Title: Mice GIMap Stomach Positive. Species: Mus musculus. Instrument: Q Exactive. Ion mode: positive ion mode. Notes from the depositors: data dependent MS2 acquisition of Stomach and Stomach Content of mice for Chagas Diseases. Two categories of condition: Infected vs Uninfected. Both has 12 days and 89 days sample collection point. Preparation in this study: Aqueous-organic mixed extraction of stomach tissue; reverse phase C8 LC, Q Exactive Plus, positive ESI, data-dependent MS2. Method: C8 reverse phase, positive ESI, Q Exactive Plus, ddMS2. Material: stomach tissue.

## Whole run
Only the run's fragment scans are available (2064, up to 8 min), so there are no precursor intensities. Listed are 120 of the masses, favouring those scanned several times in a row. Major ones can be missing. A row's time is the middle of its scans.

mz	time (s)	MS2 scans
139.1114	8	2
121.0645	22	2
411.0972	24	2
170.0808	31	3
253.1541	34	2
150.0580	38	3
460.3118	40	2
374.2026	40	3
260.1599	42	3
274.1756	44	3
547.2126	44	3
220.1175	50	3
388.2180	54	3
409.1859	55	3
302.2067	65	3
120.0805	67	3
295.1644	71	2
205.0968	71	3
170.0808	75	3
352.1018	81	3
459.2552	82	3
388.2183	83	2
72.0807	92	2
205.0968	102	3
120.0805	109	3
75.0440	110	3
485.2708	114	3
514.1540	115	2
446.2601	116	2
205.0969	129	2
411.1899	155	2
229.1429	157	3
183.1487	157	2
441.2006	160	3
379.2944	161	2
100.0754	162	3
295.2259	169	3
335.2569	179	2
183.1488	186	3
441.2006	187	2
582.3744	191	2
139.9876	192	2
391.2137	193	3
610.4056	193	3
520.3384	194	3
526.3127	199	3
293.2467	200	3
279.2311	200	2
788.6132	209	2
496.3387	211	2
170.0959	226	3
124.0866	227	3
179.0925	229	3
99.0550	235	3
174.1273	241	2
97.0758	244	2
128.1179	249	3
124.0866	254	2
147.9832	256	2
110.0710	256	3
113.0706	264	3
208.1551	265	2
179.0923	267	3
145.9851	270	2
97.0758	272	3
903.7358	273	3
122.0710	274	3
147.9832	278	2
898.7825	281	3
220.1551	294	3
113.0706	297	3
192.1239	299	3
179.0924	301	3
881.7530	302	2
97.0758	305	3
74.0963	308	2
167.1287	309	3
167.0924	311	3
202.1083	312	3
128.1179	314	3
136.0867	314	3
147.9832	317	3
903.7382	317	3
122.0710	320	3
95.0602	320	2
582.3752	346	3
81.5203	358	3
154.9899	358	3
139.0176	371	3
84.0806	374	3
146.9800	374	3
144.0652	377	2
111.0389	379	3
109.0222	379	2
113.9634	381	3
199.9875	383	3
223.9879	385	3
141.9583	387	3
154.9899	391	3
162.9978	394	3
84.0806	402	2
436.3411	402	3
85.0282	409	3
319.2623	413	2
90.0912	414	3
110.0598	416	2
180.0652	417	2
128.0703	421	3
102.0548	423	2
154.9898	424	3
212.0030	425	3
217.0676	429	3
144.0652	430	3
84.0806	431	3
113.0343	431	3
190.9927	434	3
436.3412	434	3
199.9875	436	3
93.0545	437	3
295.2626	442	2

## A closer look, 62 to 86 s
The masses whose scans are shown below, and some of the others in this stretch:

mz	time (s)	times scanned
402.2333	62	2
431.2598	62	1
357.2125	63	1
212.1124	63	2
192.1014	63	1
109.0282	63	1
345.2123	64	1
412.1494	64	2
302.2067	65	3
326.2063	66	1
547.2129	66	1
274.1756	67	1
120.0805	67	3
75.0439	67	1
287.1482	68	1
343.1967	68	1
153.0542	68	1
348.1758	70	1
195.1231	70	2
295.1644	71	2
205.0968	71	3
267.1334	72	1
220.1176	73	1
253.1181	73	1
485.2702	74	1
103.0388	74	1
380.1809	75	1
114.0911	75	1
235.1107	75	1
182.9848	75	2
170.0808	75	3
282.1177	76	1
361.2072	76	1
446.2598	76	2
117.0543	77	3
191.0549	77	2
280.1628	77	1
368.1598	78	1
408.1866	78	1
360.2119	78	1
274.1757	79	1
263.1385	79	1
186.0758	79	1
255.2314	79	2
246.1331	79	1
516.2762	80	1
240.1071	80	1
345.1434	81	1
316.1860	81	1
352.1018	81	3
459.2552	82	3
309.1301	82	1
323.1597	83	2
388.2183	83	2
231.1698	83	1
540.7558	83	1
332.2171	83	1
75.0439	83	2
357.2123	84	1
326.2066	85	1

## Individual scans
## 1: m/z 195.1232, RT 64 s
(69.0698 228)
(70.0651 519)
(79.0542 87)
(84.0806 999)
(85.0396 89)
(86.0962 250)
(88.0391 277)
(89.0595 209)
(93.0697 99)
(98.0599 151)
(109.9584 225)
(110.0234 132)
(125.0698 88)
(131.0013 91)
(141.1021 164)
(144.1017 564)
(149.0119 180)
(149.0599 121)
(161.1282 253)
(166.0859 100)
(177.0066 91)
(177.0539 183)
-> Tentative composition C9H15N4O+. May be an in-source fragment. (p = 0.60).
Annotated peaks: 69.0698: C5H9+ (loss of C4H6N4O); 70.0651: C4H8N+ (loss of C5H7N3O); 79.0542: C6H7+ (loss of C3H8N4O); 84.0806: C5H10N+ (loss of C4H5N3O); 85.0396: C3H5N2O+ (loss of C6H10N2); 86.0962: C5H12N+ (loss of C4H3N3O); 93.0697: C7H9+ (loss of C2H6N4O); 98.0599: C5H8NO+ (loss of C4H7N3); 125.0698: C6H9N2O+ (loss of C3H6N2); 141.1021: C7H13N2O+ (loss of C2H2N2)

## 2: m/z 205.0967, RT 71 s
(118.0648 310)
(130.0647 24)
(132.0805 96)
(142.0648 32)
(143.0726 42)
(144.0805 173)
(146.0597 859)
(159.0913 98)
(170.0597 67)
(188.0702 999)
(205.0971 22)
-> Neutral formula C11H12N2O2 ([M+H]+); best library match Tryptophan, SMILES NC(Cc1c[nH]c2ccccc12)C(=O)O. Ambiguous: O=C(O)CNCc1c[nH]c2ccccc12 fits too.
Annotated peaks: 118.0648: C8H8N+ (loss of C3H5NO2); 130.0647: C9H8N+ (loss of C2H5NO2); 132.0805: C9H10N+ (loss of C2H3NO2); 142.0648: C10H8N+ (loss of CH5NO2); 144.0805: C10H10N+ (loss of CH3NO2); 146.0597: C9H8NO+ (loss of C2H5NO); 159.0913: C10H11N2+ (loss of CH2O2); 170.0597: C11H8NO+ (loss of H2O + NH3); 188.0702: C11H10NO2+ (loss of NH3); 205.0971: C11H13N2O2+ (precursor)

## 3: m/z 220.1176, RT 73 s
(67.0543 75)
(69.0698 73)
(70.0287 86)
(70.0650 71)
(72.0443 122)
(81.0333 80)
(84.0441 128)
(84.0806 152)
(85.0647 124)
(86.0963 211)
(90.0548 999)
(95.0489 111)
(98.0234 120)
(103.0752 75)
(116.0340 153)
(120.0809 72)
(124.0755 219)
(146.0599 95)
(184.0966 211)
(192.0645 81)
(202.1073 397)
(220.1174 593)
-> C9H17NO5, [M+H]+: pantothenic acid or an isomer (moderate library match). CC(C)(CO)C(O)C(=O)NCCC(=O)O.
Annotated peaks: 67.0543: C5H7+ (loss of C4H11NO5); 69.0698: C5H9+ (loss of C4H9NO5); 70.0287: C3H4NO+ (loss of C6H14O4); 72.0443: C3H6NO+ (loss of C6H12O4); 85.0647: C5H9O+ (loss of C4H9NO4); 86.0963: C5H12N+ (loss of C4H6O5); 90.0548: C3H8NO2+ (loss of C6H10O3); 95.0489: C6H7O+; 98.0234: C4H4NO2+; 103.0752: C5H11O2+ (loss of C4H7NO3); 116.0340: C4H6NO3+ (loss of C5H12O2); 124.0755: C7H10NO+; 184.0966: C9H14NO3+ (loss of 2 H2O); 202.1073: C9H16NO4+ (loss of H2O); 220.1174: C9H18NO5+ (precursor)

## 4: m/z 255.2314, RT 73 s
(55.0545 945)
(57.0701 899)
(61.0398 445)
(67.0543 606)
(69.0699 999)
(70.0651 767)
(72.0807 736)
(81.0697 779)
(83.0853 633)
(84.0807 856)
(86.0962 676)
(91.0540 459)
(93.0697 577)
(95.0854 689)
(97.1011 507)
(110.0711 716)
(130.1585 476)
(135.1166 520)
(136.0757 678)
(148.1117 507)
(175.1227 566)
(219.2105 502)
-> Precursor loses 2 H2O to 219.2105. By mass alone: 97.1011 C7H13+, 95.0854 C7H11+, 83.0853 C6H11+, 81.0697 C6H9+, 69.0699 C5H9+, 67.0543 C5H7+, 57.0701 C4H9+, 55.0545 C4H7+.

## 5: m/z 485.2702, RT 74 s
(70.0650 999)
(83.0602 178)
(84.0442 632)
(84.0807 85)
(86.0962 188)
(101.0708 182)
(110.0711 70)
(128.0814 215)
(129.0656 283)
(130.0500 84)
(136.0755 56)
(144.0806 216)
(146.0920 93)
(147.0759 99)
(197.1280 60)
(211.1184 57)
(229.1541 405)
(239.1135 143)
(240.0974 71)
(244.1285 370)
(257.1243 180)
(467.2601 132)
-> C21H37N6O7+; most likely C21H36N6O7 as [M+H]+. No structure assigned. (p = 0.98). Likely class: Polypeptides.
Annotated peaks: 70.0650: C4H8N+; 83.0602: C4H7N2+; 84.0442: C4H6NO+; 84.0807: C5H10N+; 86.0962: C5H12N+; 101.0708: C4H9N2O+; 110.0711: C5H8N3+; 128.0814: C5H10N3O+; 129.0656: C5H9N2O2+; 130.0500: C5H8NO3+; 136.0755: C8H10NO+; 144.0806: C10H10N+; 146.0920: C5H12N3O2+; 147.0759: C5H11N2O3+; 197.1280: C10H17N2O2+; 211.1184: C9H15N4O2+; 229.1541: C11H21N2O3+; 239.1135: C10H15N4O3+; 240.0974: C10H14N3O4+; 244.1285: C10H18N3O4+; 257.1243: C10H17N4O4+; 467.2601: C21H35N6O6+ (loss of H2O)
Possible structures for C21H36N6O7 [M+H]+ (probability): 11% CCC(C)C(NC(=O)C1CCCN1C(=O)C(CCC(N)=O)NC(=O)C(N)CCC(N)=O)C(=O)O (in silico); 6% CC(C)CC(NC(=O)C1CCCN1C(=O)C(CCC(N)=O)NC(=O)C(N)CCC(N)=O)C(=O)O (in silico); 83% something else

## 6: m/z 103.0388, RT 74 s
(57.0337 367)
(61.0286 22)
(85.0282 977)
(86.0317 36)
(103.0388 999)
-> Tentative composition C4H7O3+. (p = 0.58).
Annotated peaks: 57.0337: C3H5O+ (loss of CH2O2); 85.0282: C4H5O2+ (loss of H2O); 103.0388: C4H7O3+ (precursor)

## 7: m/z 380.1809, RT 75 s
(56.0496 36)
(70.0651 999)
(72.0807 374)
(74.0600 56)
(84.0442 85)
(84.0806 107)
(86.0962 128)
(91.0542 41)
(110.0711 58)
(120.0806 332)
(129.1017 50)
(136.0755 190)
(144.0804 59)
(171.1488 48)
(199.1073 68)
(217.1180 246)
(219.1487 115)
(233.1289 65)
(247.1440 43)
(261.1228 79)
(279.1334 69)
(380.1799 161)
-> C18H26N3O6+; most likely C18H25N3O6 as [M+H]+. No structure assigned. (p = 0.98).
Annotated peaks: 70.0651: C4H8N+; 72.0807: C4H10N+; 74.0600: C3H8NO+; 84.0442: C4H6NO+; 84.0806: C5H10N+; 86.0962: C5H12N+; 91.0542: C7H7+; 110.0711: C5H8N3+; 120.0806: C8H10N+; 129.1017: C6H13N2O+; 136.0755: C8H10NO+; 144.0804: C10H10N+; 171.1488: C9H19N2O+; 199.1073: C9H15N2O3+ (loss of C9H11NO3); 217.1180: C9H17N2O4+ (loss of C9H9NO2); 219.1487: C13H19N2O+ (loss of C5H7NO5); 233.1289: C13H17N2O2+ (loss of C5H9NO4); 247.1440: C14H19N2O2+ (loss of C4H7NO4); 261.1228: C14H17N2O3+ (loss of C4H9NO3); 279.1334: C14H19N2O4+ (loss of C4H7NO2); 380.1799: C18H26N3O6+ (precursor)
Possible structures for C18H25N3O6 [M+H]+ (probability): 49% Tyr-Pro-Thr, CC(O)C(NC(=O)C1CCCN1C(=O)C(N)Cc1ccc(O)cc1)C(=O)O; 4% Thr-Pro-Tyr, CC(O)C(N)C(=O)N1CCCC1C(=O)NC(Cc1ccc(O)cc1)C(=O)O; 47% something else

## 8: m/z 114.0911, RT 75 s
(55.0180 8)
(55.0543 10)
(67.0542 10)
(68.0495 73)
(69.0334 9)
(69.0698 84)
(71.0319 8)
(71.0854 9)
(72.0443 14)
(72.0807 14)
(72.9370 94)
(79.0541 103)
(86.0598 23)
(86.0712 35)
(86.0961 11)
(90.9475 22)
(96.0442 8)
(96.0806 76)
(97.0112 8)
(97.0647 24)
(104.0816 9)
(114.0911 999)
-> [M+H]+ of C6H11NO; best candidate, uncertain: Caprolactam, OC1=NCCCCC1. (p = 0.53).
Annotated peaks: 55.0180: C3H3O+ (loss of C3H9N); 55.0543: C4H7+ (loss of C2H5NO); 67.0542: C5H7+ (loss of CH5NO); 68.0495: C4H6N+ (loss of C2H6O); 69.0334: C4H5O+ (loss of C2H7N); 69.0698: C5H9+ (loss of CH3NO); 71.0854: C5H11+ (loss of HNCO); 72.0443: C3H6NO+ (loss of C3H6); 72.0807: C4H10N+ (loss of C2H2O); 79.0541: C6H7+ (loss of H2O + NH3); 86.0598: C4H8NO+ (loss of C2H4); 86.0961: C5H12N+ (loss of CO); 96.0806: C6H10N+ (loss of H2O); 97.0647: C6H9O+ (loss of NH3); 114.0911: C6H12NO+ (precursor)
Possible structures (probability): 53% Caprolactam, OC1=NCCCCC1 as [M+H]+; 4% Aminocaproic acid, NCCCCCC(=O)O as [M+H-H2O]+; 43% something else

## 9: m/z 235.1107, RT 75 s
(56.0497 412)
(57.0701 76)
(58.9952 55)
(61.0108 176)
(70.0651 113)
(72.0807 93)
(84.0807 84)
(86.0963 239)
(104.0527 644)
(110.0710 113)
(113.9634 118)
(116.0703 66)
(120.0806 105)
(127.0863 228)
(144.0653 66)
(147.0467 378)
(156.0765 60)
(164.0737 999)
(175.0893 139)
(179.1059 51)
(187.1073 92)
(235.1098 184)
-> C9H19N2O3S+; most likely C9H18N2O3S as [M+H]+. No structure assigned. (p = 0.99).
Annotated peaks: 56.0497: C3H6N+ (loss of C6H13NO3S); 57.0701: C4H9+ (loss of C5H10N2O3S); 58.9952: C2H3S+ (loss of C7H16N2O3); 61.0108: C2H5S+ (loss of C7H14N2O3); 70.0651: C4H8N+ (loss of C5H11NO3S); 72.0807: C4H10N+ (loss of C5H9NO3S); 84.0807: C5H10N+ (loss of C4H9NO3S); 86.0963: C5H12N+ (loss of C4H7NO3S); 104.0527: C4H10NS+ (loss of C5H9NO3); 113.9634: C3NO2S+; 116.0703: C5H10NO2+ (loss of C4H9NOS); 120.0806: C8H10N+; 127.0863: C6H11N2O+ (loss of C3H8O2S); 144.0653: C6H10NO3+ (loss of C3H9NS); 147.0467: C6H11O2S+ (loss of C3H8N2O); 164.0737: C6H14NO2S+ (loss of C3H5NO); 175.0893: C7H15N2OS+ (loss of C2H4O2); 187.1073: C8H15N2O3+ (loss of CH4S); 235.1098: C9H19N2O3S+ (precursor)

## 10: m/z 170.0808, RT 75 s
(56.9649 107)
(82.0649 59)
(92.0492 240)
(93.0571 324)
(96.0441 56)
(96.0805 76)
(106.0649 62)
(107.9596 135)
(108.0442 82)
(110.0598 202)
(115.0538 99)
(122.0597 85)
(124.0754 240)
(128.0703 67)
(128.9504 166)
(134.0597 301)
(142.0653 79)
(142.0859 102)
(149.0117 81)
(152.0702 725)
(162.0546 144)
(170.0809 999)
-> Ion formula C8H12NO3+; adduct and structure open. (p = 0.93).
Annotated peaks: 82.0649: C5H8N+ (loss of C3H4O3); 92.0492: C6H6N+ (loss of C2H6O3); 93.0571: C6H7N+•; 96.0441: C5H6NO+ (loss of C3H6O2); 96.0805: C6H10N+ (loss of C2H2O3); 106.0649: C7H8N+ (loss of CH2O2 + H2O); 108.0442: C6H6NO+ (loss of C2H6O2); 110.0598: C6H8NO+ (loss of C2H4O2); 122.0597: C7H8NO+ (loss of CH4O2); 124.0754: C7H10NO+ (loss of CH2O2); 128.0703: C6H10NO2+ (loss of C2H2O); 134.0597: C8H8NO+ (loss of 2 H2O); 142.0859: C7H12NO2+ (loss of CO); 152.0702: C8H10NO2+ (loss of H2O); 170.0809: C8H12NO3+ (precursor)

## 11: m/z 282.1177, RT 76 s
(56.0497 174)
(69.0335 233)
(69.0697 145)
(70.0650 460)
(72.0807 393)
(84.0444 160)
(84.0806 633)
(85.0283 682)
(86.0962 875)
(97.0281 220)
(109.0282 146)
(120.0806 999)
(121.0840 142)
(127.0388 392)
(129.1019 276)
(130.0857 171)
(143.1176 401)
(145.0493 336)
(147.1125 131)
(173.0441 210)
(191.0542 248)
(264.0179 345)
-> Tentative composition C10H20NO8+. (p = 0.59).
Annotated peaks: 69.0335: C4H5O+; 69.0697: C5H9+; 85.0283: C4H5O2+ (loss of C6H15NO6); 97.0281: C5H5O2+; 109.0282: C6H5O2+; 127.0388: C6H7O3+; 145.0493: C6H9O4+ (loss of C4H11NO4); 173.0441: C7H9O5+; 191.0542: C7H11O6+ (loss of C3H9NO2)

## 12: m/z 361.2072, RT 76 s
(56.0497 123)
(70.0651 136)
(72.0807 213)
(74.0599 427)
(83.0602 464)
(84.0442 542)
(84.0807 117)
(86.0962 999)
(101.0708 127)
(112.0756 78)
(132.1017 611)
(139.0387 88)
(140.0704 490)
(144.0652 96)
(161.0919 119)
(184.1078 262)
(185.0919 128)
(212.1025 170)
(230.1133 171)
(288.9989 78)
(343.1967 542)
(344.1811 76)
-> Tentatively Gln-Thr-Leu, CC(C)CC(NC(=O)C(NC(=O)C(N)CCC(N)=O)C(C)O)C(=O)O or a related isomer (C15H28N4O6, [M+H]+). (p = 0.51).
Annotated peaks: 56.0497: C3H6N+; 70.0651: C4H8N+; 72.0807: C4H10N+; 74.0599: C3H8NO+; 83.0602: C4H7N2+; 84.0442: C4H6NO+; 84.0807: C5H10N+; 86.0962: C5H12N+; 101.0708: C4H9N2O+; 112.0756: C6H10NO+; 132.1017: C6H14NO2+; 139.0387: C7H7O3+; 140.0704: C7H10NO2+; 144.0652: C6H10NO3+; 161.0919: C6H13N2O3+; 184.1078: C8H14N3O2+ (loss of C7H15NO4); 185.0919: C8H13N2O3+ (loss of C7H16N2O3); 212.1025: C9H14N3O3+ (loss of C6H15NO3); 230.1133: C9H16N3O4+ (loss of C6H13NO2); 343.1967: C15H27N4O5+ (loss of H2O); 344.1811: C15H26N3O6+ (loss of NH3)
Possible structures for C15H28N4O6 [M+H]+ (probability): 30% Gln-Thr-Leu, CC(C)CC(NC(=O)C(NC(=O)C(N)CCC(N)=O)C(C)O)C(=O)O; 11% Gln-Thr-Ile, CCC(C)C(NC(=O)C(NC(=O)C(N)CCC(N)=O)C(C)O)C(=O)O; 59% something else

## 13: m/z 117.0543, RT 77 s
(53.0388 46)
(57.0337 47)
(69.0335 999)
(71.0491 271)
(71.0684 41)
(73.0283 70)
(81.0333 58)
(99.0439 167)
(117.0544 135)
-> C5H9O3+; most likely C5H8O3 as [M+H]+. No structure assigned. (p = 0.89).
Annotated peaks: 53.0388: C4H5+ (loss of CH2O2 + H2O); 57.0337: C3H5O+ (loss of C2H4O2); 69.0335: C4H5O+ (loss of CH4O2); 71.0491: C4H7O+ (loss of CH2O2); 73.0283: C3H5O2+ (loss of C2H4O); 81.0333: C5H5O+ (loss of 2 H2O); 99.0439: C5H7O2+ (loss of H2O); 117.0544: C5H9O3+ (precursor)
Possible structures (probability): 5% 3,7-dioxabicyclo[4.1.0]heptan-5-ol, OC1COCC2OC12 as [M+H]+; 4% 2,5-Anhydro-xylitol, OCC1OCC(O)C1O as [M+H-H2O]+; 4% 2-(hydroxymethyl)-2,3-dihydrofuran-3-ol, OCC1OC=CC1O as [M+H]+; 3% 2,6-dioxabicyclo[3.2.0]heptan-4-ol, OC1COC2COC12 as [M+H]+; 84% something else

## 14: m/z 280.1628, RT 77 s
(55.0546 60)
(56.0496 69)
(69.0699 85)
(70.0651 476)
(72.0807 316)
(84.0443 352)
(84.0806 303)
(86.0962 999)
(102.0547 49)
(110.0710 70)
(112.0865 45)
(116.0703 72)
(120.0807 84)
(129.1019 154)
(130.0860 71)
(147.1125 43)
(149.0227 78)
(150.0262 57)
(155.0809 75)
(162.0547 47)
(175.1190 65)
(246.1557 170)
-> Tentative composition C14H22N3O3+. (p = 0.79).
Annotated peaks: 55.0546: C4H7+; 56.0496: C3H6N+; 69.0699: C5H9+; 70.0651: C4H8N+; 72.0807: C4H10N+; 84.0443: C4H6NO+ (loss of C10H16N2O2); 84.0806: C5H10N+ (loss of C9H12N2O3); 86.0962: C5H12N+ (loss of C9H10N2O3); 102.0547: C4H8NO2+ (loss of C10H14N2O); 110.0710: C5H8N3+ (loss of C9H14O3); 112.0865: C5H10N3+ (loss of C9H12O3); 116.0703: C5H10NO2+ (loss of C9H12N2O); 120.0807: C8H10N+ (loss of C6H12N2O3); 129.1019: C6H13N2O+ (loss of C8H9NO2); 130.0860: C6H12NO2+ (loss of C8H10N2O); 147.1125: C6H15N2O2+ (loss of C8H7NO); 149.0227: C8H5O3+ (loss of C6H17N3); 155.0809: C7H11N2O2+ (loss of C7H11NO); 162.0547: C9H8NO2+ (loss of C5H14N2O)

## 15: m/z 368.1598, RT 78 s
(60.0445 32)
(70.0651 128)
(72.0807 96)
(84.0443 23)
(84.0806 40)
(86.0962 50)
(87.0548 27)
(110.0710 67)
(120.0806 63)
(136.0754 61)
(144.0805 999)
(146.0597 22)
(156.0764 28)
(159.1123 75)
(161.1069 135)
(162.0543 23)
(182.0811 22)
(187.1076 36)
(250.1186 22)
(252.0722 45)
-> Tentative composition C15H27N3NaO4S+. Another ion of the same compound would help confirm this. (p = 0.59).
Annotated peaks: 70.0651: C4H8N+; 72.0807: C4H10N+; 86.0962: C5H12N+; 110.0710: C5H8N3+; 120.0806: C8H10N+; 136.0754: C8H10NO+; 144.0805: C10H10N+; 159.1123: C7H15N2O2+; 161.1069: C10H13N2+

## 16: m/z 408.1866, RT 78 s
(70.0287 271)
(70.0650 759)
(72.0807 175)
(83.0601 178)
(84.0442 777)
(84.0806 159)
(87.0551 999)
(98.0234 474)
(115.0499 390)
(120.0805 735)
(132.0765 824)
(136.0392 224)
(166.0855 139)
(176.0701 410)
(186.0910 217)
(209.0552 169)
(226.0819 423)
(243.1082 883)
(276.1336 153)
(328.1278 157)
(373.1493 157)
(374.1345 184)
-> Likely Asn-Gln-Phe, NC(=O)CCC(NC(=O)C(N)CC(N)=O)C(=O)NC(Cc1ccccc1)C(=O)O or a close isomer (C18H25N5O6, [M+H]+). (p = 0.75).
Annotated peaks: 70.0287: C3H4NO+; 70.0650: C4H8N+; 72.0807: C4H10N+; 83.0601: C4H7N2+; 84.0442: C4H6NO+; 84.0806: C5H10N+; 87.0551: C3H7N2O+; 98.0234: C4H4NO2+; 115.0499: C4H7N2O2+; 120.0805: C8H10N+; 132.0765: C4H10N3O2+; 136.0392: C7H6NO2+; 166.0855: C9H12NO2+; 176.0701: C10H10NO2+; 186.0910: C12H12NO+; 209.0552: C9H9N2O4+ (loss of C9H17N3O2); 226.0819: C9H12N3O4+ (loss of C9H14N2O2); 243.1082: C9H15N4O4+ (loss of C9H11NO2); 276.1336: C14H18N3O3+ (loss of C4H8N2O3); 328.1278: C17H18N3O4+; 373.1493: C18H21N4O5+ (loss of H2O + NH3)

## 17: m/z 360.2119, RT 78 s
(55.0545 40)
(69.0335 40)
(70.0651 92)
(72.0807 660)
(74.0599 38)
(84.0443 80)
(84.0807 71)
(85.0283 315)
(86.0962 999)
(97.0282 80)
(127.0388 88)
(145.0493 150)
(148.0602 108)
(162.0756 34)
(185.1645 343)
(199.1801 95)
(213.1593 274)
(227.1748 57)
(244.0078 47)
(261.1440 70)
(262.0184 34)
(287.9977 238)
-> C16H30N3O6+; most likely C16H29N3O6 as [M+H]+. No structure assigned. (p = 0.96).
Annotated peaks: 55.0545: C4H7+; 69.0335: C4H5O+; 70.0651: C4H8N+; 72.0807: C4H10N+; 84.0443: C4H6NO+; 84.0807: C5H10N+; 85.0283: C4H5O2+; 86.0962: C5H12N+; 97.0282: C5H5O2+; 127.0388: C6H7O3+; 145.0493: C6H9O4+; 148.0602: C5H10NO4+; 185.1645: C10H21N2O+ (loss of C6H9NO5); 199.1801: C11H23N2O+ (loss of C5H7NO5); 213.1593: C11H21N2O2+ (loss of C5H9NO4); 227.1748: C12H23N2O2+ (loss of C4H7NO4); 261.1440: C11H21N2O5+ (loss of C5H9NO)
Possible structures for C16H29N3O6 [M+H]+ (probability): 7% Leu-Val-Glu, CC(C)CC(N)C(=O)NC(C(=O)NC(CCC(=O)O)C(=O)O)C(C)C; 4% Ile-Val-Glu, CCC(C)C(N)C(=O)NC(C(=O)NC(CCC(=O)O)C(=O)O)C(C)C; 89% something else

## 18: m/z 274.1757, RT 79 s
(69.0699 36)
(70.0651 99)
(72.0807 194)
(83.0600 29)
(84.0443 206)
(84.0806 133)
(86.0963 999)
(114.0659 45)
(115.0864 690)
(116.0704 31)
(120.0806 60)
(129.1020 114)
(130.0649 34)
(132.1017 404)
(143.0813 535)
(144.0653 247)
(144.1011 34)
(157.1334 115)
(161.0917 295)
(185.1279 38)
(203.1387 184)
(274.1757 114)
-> C12H24N3O4+; most likely C12H23N3O4 as [M+H]+. No structure assigned. (p = 0.95).
Annotated peaks: 70.0651: C4H8N+; 72.0807: C4H10N+; 84.0443: C4H6NO+ (loss of C8H18N2O3); 84.0806: C5H10N+ (loss of C7H14N2O4); 86.0963: C5H12N+ (loss of C7H12N2O4); 114.0659: C4H8N3O+ (loss of C8H16O3); 115.0864: C5H11N2O+ (loss of C7H13NO3); 120.0806: C8H10N+; 129.1020: C6H13N2O+ (loss of C6H11NO3); 132.1017: C6H14NO2+ (loss of C6H10N2O2); 143.0813: C6H11N2O2+ (loss of C6H13NO2); 144.0653: C6H10NO3+ (loss of C6H14N2O); 157.1334: C8H17N2O+ (loss of C4H7NO3); 161.0917: C6H13N2O3+ (loss of C6H11NO); 203.1387: C9H19N2O3+ (loss of C3H5NO); 274.1757: C12H24N3O4+ (precursor)
Possible structures for C12H23N3O4 [M+H]+ (probability): 19% Ala-Ala-Leu, CC(C)CC(NC(=O)C(C)NC(=O)C(C)N)C(=O)O; 14% Ala-Ala-Ile, CCC(C)C(NC(=O)C(C)NC(=O)C(C)N)C(=O)O; 67% something else

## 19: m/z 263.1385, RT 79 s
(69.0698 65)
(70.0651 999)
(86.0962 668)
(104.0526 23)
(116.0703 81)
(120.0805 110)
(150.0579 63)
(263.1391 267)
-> Tentative composition C14H19N2O3+. A better scan would help confirm this. (p = 0.79).
Annotated peaks: 69.0698: C5H9+ (loss of C9H10N2O3); 70.0651: C4H8N+ (loss of C10H11NO3); 86.0962: C5H12N+ (loss of C9H7NO3); 116.0703: C5H10NO2+ (loss of C9H9NO); 120.0805: C8H10N+ (loss of C6H9NO3); 263.1391: C14H19N2O3+ (precursor)

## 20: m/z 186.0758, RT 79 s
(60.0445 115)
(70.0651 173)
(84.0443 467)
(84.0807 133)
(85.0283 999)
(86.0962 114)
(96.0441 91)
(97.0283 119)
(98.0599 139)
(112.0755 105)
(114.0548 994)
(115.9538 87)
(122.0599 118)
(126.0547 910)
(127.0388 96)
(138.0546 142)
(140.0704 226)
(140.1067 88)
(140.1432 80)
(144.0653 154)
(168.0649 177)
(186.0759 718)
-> Ion formula C8H12NO4+; adduct and structure open. (p = 1.00).
Annotated peaks: 60.0445: C2H6NO+ (loss of C6H6O3); 70.0651: C4H8N+ (loss of C4H4O4); 84.0443: C4H6NO+ (loss of C4H6O3); 84.0807: C5H10N+ (loss of C3H2O4); 85.0283: C4H5O2+ (loss of C4H7NO2); 86.0962: C5H12N+ (loss of C3O4); 96.0441: C5H6NO+ (loss of C3H6O3); 97.0283: C5H5O2+ (loss of C3H7NO2); 98.0599: C5H8NO+ (loss of C3H4O3); 112.0755: C6H10NO+ (loss of C2H2O3); 114.0548: C5H8NO2+ (loss of C3H4O2); 122.0599: C7H8NO+ (loss of CH2O2 + H2O); 126.0547: C6H8NO2+ (loss of C2H4O2); 127.0388: C6H7O3+ (loss of C2H5NO); 138.0546: C7H8NO2+ (loss of CH4O2); 140.0704: C7H10NO2+ (loss of CH2O2); 144.0653: C6H10NO3+ (loss of C2H2O); 168.0649: C8H10NO3+ (loss of H2O); 186.0759: C8H12NO4+ (precursor)

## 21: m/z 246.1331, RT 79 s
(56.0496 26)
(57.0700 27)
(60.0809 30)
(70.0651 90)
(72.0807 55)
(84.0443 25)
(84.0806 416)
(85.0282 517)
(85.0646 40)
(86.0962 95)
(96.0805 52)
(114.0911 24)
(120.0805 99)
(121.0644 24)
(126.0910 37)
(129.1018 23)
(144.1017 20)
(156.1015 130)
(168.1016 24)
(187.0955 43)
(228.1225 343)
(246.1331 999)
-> [M+H]+ of CAR 4:1;O, C11H19NO5 (rule-based lipid annotation). The places of the oxygens and of any double bond are not determined.
Annotated peaks: 56.0496: C3H6N+ (loss of C8H14O5); 57.0700: C4H9+ (loss of C7H11NO5); 60.0809: C3H10N+ (loss of C8H10O5); 70.0651: C4H8N+ (loss of C7H12O5); 72.0807: C4H10N+ (loss of C7H10O5); 84.0443: C4H6NO+ (loss of C7H14O4); 84.0806: C5H10N+ (loss of C6H10O5); 85.0282: C4H5O2+ (loss of C7H15NO3); 85.0646: C5H9O+ (loss of C6H11NO4); 86.0962: C5H12N+ (loss of C6H8O5); 96.0805: C6H10N+ (loss of C5H10O5); 114.0911: C6H12NO+ (loss of C5H8O4); 120.0805: C8H10N+; 121.0644: C8H9O+; 126.0910: C7H12NO+ (loss of C4H8O4); 156.1015: C8H14NO2+ (loss of C3H6O3); 168.1016: C9H14NO2+ (loss of C2H6O3); 187.0955: C9H15O4+ (loss of C2H5NO); 228.1225: C11H18NO4+ (loss of H2O); 246.1331: C11H20NO5+ (precursor)

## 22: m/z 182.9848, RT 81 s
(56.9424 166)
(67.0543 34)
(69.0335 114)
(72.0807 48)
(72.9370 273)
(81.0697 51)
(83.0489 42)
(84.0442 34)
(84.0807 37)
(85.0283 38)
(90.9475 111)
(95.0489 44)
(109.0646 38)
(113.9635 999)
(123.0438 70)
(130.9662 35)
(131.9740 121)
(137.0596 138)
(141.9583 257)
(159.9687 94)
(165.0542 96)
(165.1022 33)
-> Reads as inorganic or metal-containing ion. (p = 0.80)

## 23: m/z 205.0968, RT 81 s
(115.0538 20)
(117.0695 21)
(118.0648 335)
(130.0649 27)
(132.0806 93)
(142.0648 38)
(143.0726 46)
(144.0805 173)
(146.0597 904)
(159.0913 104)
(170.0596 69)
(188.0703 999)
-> Tryptophan, C11H12N2O2, [M+H]+, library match (level 2). SMILES NC(Cc1c[nH]c2ccccc12)C(=O)O.
Annotated peaks: 115.0538: C9H7+ (loss of C2H6N2O2); 117.0695: C9H9+ (loss of C2H4N2O2); 118.0648: C8H8N+ (*c1c[nH]c2ccccc12); 130.0649: C9H8N+ indolylmethyl (quinolinium); 132.0806: C9H10N+ (*Cc1c[nH]c2ccccc12); 142.0648: C10H8N+ (loss of CH5NO2); 144.0805: C10H10N+ (loss of CH3NO2); 146.0597: C9H8NO+ (loss of C2H5NO); 159.0913: C10H11N2+ tryptophan immonium; 170.0596: C11H8NO+ (loss of H2O + NH3); 188.0703: C11H10NO2+ (loss of NH3)

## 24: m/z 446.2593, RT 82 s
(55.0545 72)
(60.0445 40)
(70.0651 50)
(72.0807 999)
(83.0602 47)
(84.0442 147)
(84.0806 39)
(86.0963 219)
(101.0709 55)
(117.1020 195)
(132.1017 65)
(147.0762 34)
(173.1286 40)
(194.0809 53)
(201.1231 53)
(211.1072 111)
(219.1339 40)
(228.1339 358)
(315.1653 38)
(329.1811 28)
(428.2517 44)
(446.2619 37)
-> C19H36N5O7+; most likely C19H35N5O7 as [M+H]+. No structure assigned. (p = 0.99).
Annotated peaks: 55.0545: C4H7+; 60.0445: C2H6NO+; 70.0651: C4H8N+; 72.0807: C4H10N+; 83.0602: C4H7N2+; 84.0442: C4H6NO+; 86.0963: C5H12N+; 101.0709: C4H9N2O+; 117.1020: C5H13N2O+; 132.1017: C6H14NO2+; 173.1286: C8H17N2O2+; 194.0809: C10H12NO3+; 201.1231: C9H17N2O3+; 211.1072: C10H15N2O3+; 228.1339: C10H18N3O3+; 446.2619: C19H36N5O7+ (precursor)
Possible structures for C19H35N5O7 [M+H]+ (probability): 10% CC(C)CC(NC(=O)C(CO)NC(=O)C(CCC(N)=O)NC(=O)C(N)C(C)C)C(=O)O (in silico); 5% CCC(C)C(NC(=O)C(CO)NC(=O)C(CCC(N)=O)NC(=O)C(N)C(C)C)C(=O)O (in silico); 85% something else

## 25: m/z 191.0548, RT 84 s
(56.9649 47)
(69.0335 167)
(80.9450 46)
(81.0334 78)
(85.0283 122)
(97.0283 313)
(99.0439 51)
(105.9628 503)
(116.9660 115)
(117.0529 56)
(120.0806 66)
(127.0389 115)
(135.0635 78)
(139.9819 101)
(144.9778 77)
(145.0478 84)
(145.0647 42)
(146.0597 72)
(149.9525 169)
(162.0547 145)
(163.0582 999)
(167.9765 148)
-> Tentative composition C7H11O6+.

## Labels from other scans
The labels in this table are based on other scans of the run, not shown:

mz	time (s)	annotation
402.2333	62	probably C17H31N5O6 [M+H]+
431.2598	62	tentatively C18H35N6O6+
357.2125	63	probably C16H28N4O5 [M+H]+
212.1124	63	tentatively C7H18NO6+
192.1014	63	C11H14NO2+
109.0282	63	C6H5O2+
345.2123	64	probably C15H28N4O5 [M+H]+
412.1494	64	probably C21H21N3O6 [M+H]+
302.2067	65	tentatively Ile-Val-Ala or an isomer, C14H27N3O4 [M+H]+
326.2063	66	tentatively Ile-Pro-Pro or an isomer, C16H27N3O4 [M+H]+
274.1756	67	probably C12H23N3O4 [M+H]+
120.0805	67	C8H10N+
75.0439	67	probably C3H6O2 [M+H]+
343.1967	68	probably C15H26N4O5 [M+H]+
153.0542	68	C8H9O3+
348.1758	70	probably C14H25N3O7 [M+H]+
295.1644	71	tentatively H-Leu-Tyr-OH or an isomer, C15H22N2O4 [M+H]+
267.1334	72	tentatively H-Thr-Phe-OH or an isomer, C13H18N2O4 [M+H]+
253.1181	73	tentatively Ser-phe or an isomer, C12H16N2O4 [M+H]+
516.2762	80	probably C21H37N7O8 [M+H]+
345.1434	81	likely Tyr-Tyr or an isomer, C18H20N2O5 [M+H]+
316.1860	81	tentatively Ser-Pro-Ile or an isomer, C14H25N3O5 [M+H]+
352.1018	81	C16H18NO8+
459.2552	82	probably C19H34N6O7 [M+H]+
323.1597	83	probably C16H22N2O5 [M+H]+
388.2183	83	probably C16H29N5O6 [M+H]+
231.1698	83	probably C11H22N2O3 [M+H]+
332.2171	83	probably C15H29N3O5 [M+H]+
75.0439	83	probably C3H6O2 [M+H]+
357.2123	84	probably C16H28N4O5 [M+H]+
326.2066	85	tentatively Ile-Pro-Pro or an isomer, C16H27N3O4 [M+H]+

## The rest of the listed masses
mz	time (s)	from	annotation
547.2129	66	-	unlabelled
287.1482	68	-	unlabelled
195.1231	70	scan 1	tentatively C9H15N4O+
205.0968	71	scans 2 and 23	putatively Tryptophan or an isomer, C11H12N2O2 [M+H]+
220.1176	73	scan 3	tentatively pantothenic acid or an isomer, C9H17NO5 [M+H]+
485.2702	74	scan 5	probably C21H36N6O7 [M+H]+
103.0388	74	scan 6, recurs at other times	tentatively C4H7O3+ (perhaps background, or a peak's tail)
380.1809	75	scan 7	probably C18H25N3O6 [M+H]+
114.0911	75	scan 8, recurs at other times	tentatively Caprolactam, C6H11NO [M+H]+, usually a lab contaminant (perhaps background, or a peak's tail)
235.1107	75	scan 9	probably C9H18N2O3S [M+H]+
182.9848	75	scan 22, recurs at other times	probably an inorganic or metal-containing ion (perhaps background, or a peak's tail)
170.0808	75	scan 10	C8H12NO3+
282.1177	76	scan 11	tentatively C10H20NO8+
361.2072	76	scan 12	tentatively Gln-Thr-Leu or an isomer, C15H28N4O6 [M+H]+
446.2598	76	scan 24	probably C19H35N5O7 [M+H]+
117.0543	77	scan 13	probably C5H8O3 [M+H]+
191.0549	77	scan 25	tentatively C7H11O6+
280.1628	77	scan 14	tentatively C14H22N3O3+
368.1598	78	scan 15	tentatively C15H27N3NaO4S+
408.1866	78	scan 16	likely Asn-Gln-Phe or an isomer, C18H25N5O6 [M+H]+
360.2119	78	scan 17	probably C16H29N3O6 [M+H]+
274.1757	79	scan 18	probably C12H23N3O4 [M+H]+
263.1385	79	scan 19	tentatively C14H19N2O3+
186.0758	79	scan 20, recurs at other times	C8H12NO4+ (perhaps background, or a peak's tail)
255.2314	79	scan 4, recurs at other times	unlabelled (perhaps background, or a peak's tail)
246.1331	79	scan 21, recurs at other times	CAR 4:1;O, C11H19NO5 [M+H]+ (perhaps background, or a peak's tail)
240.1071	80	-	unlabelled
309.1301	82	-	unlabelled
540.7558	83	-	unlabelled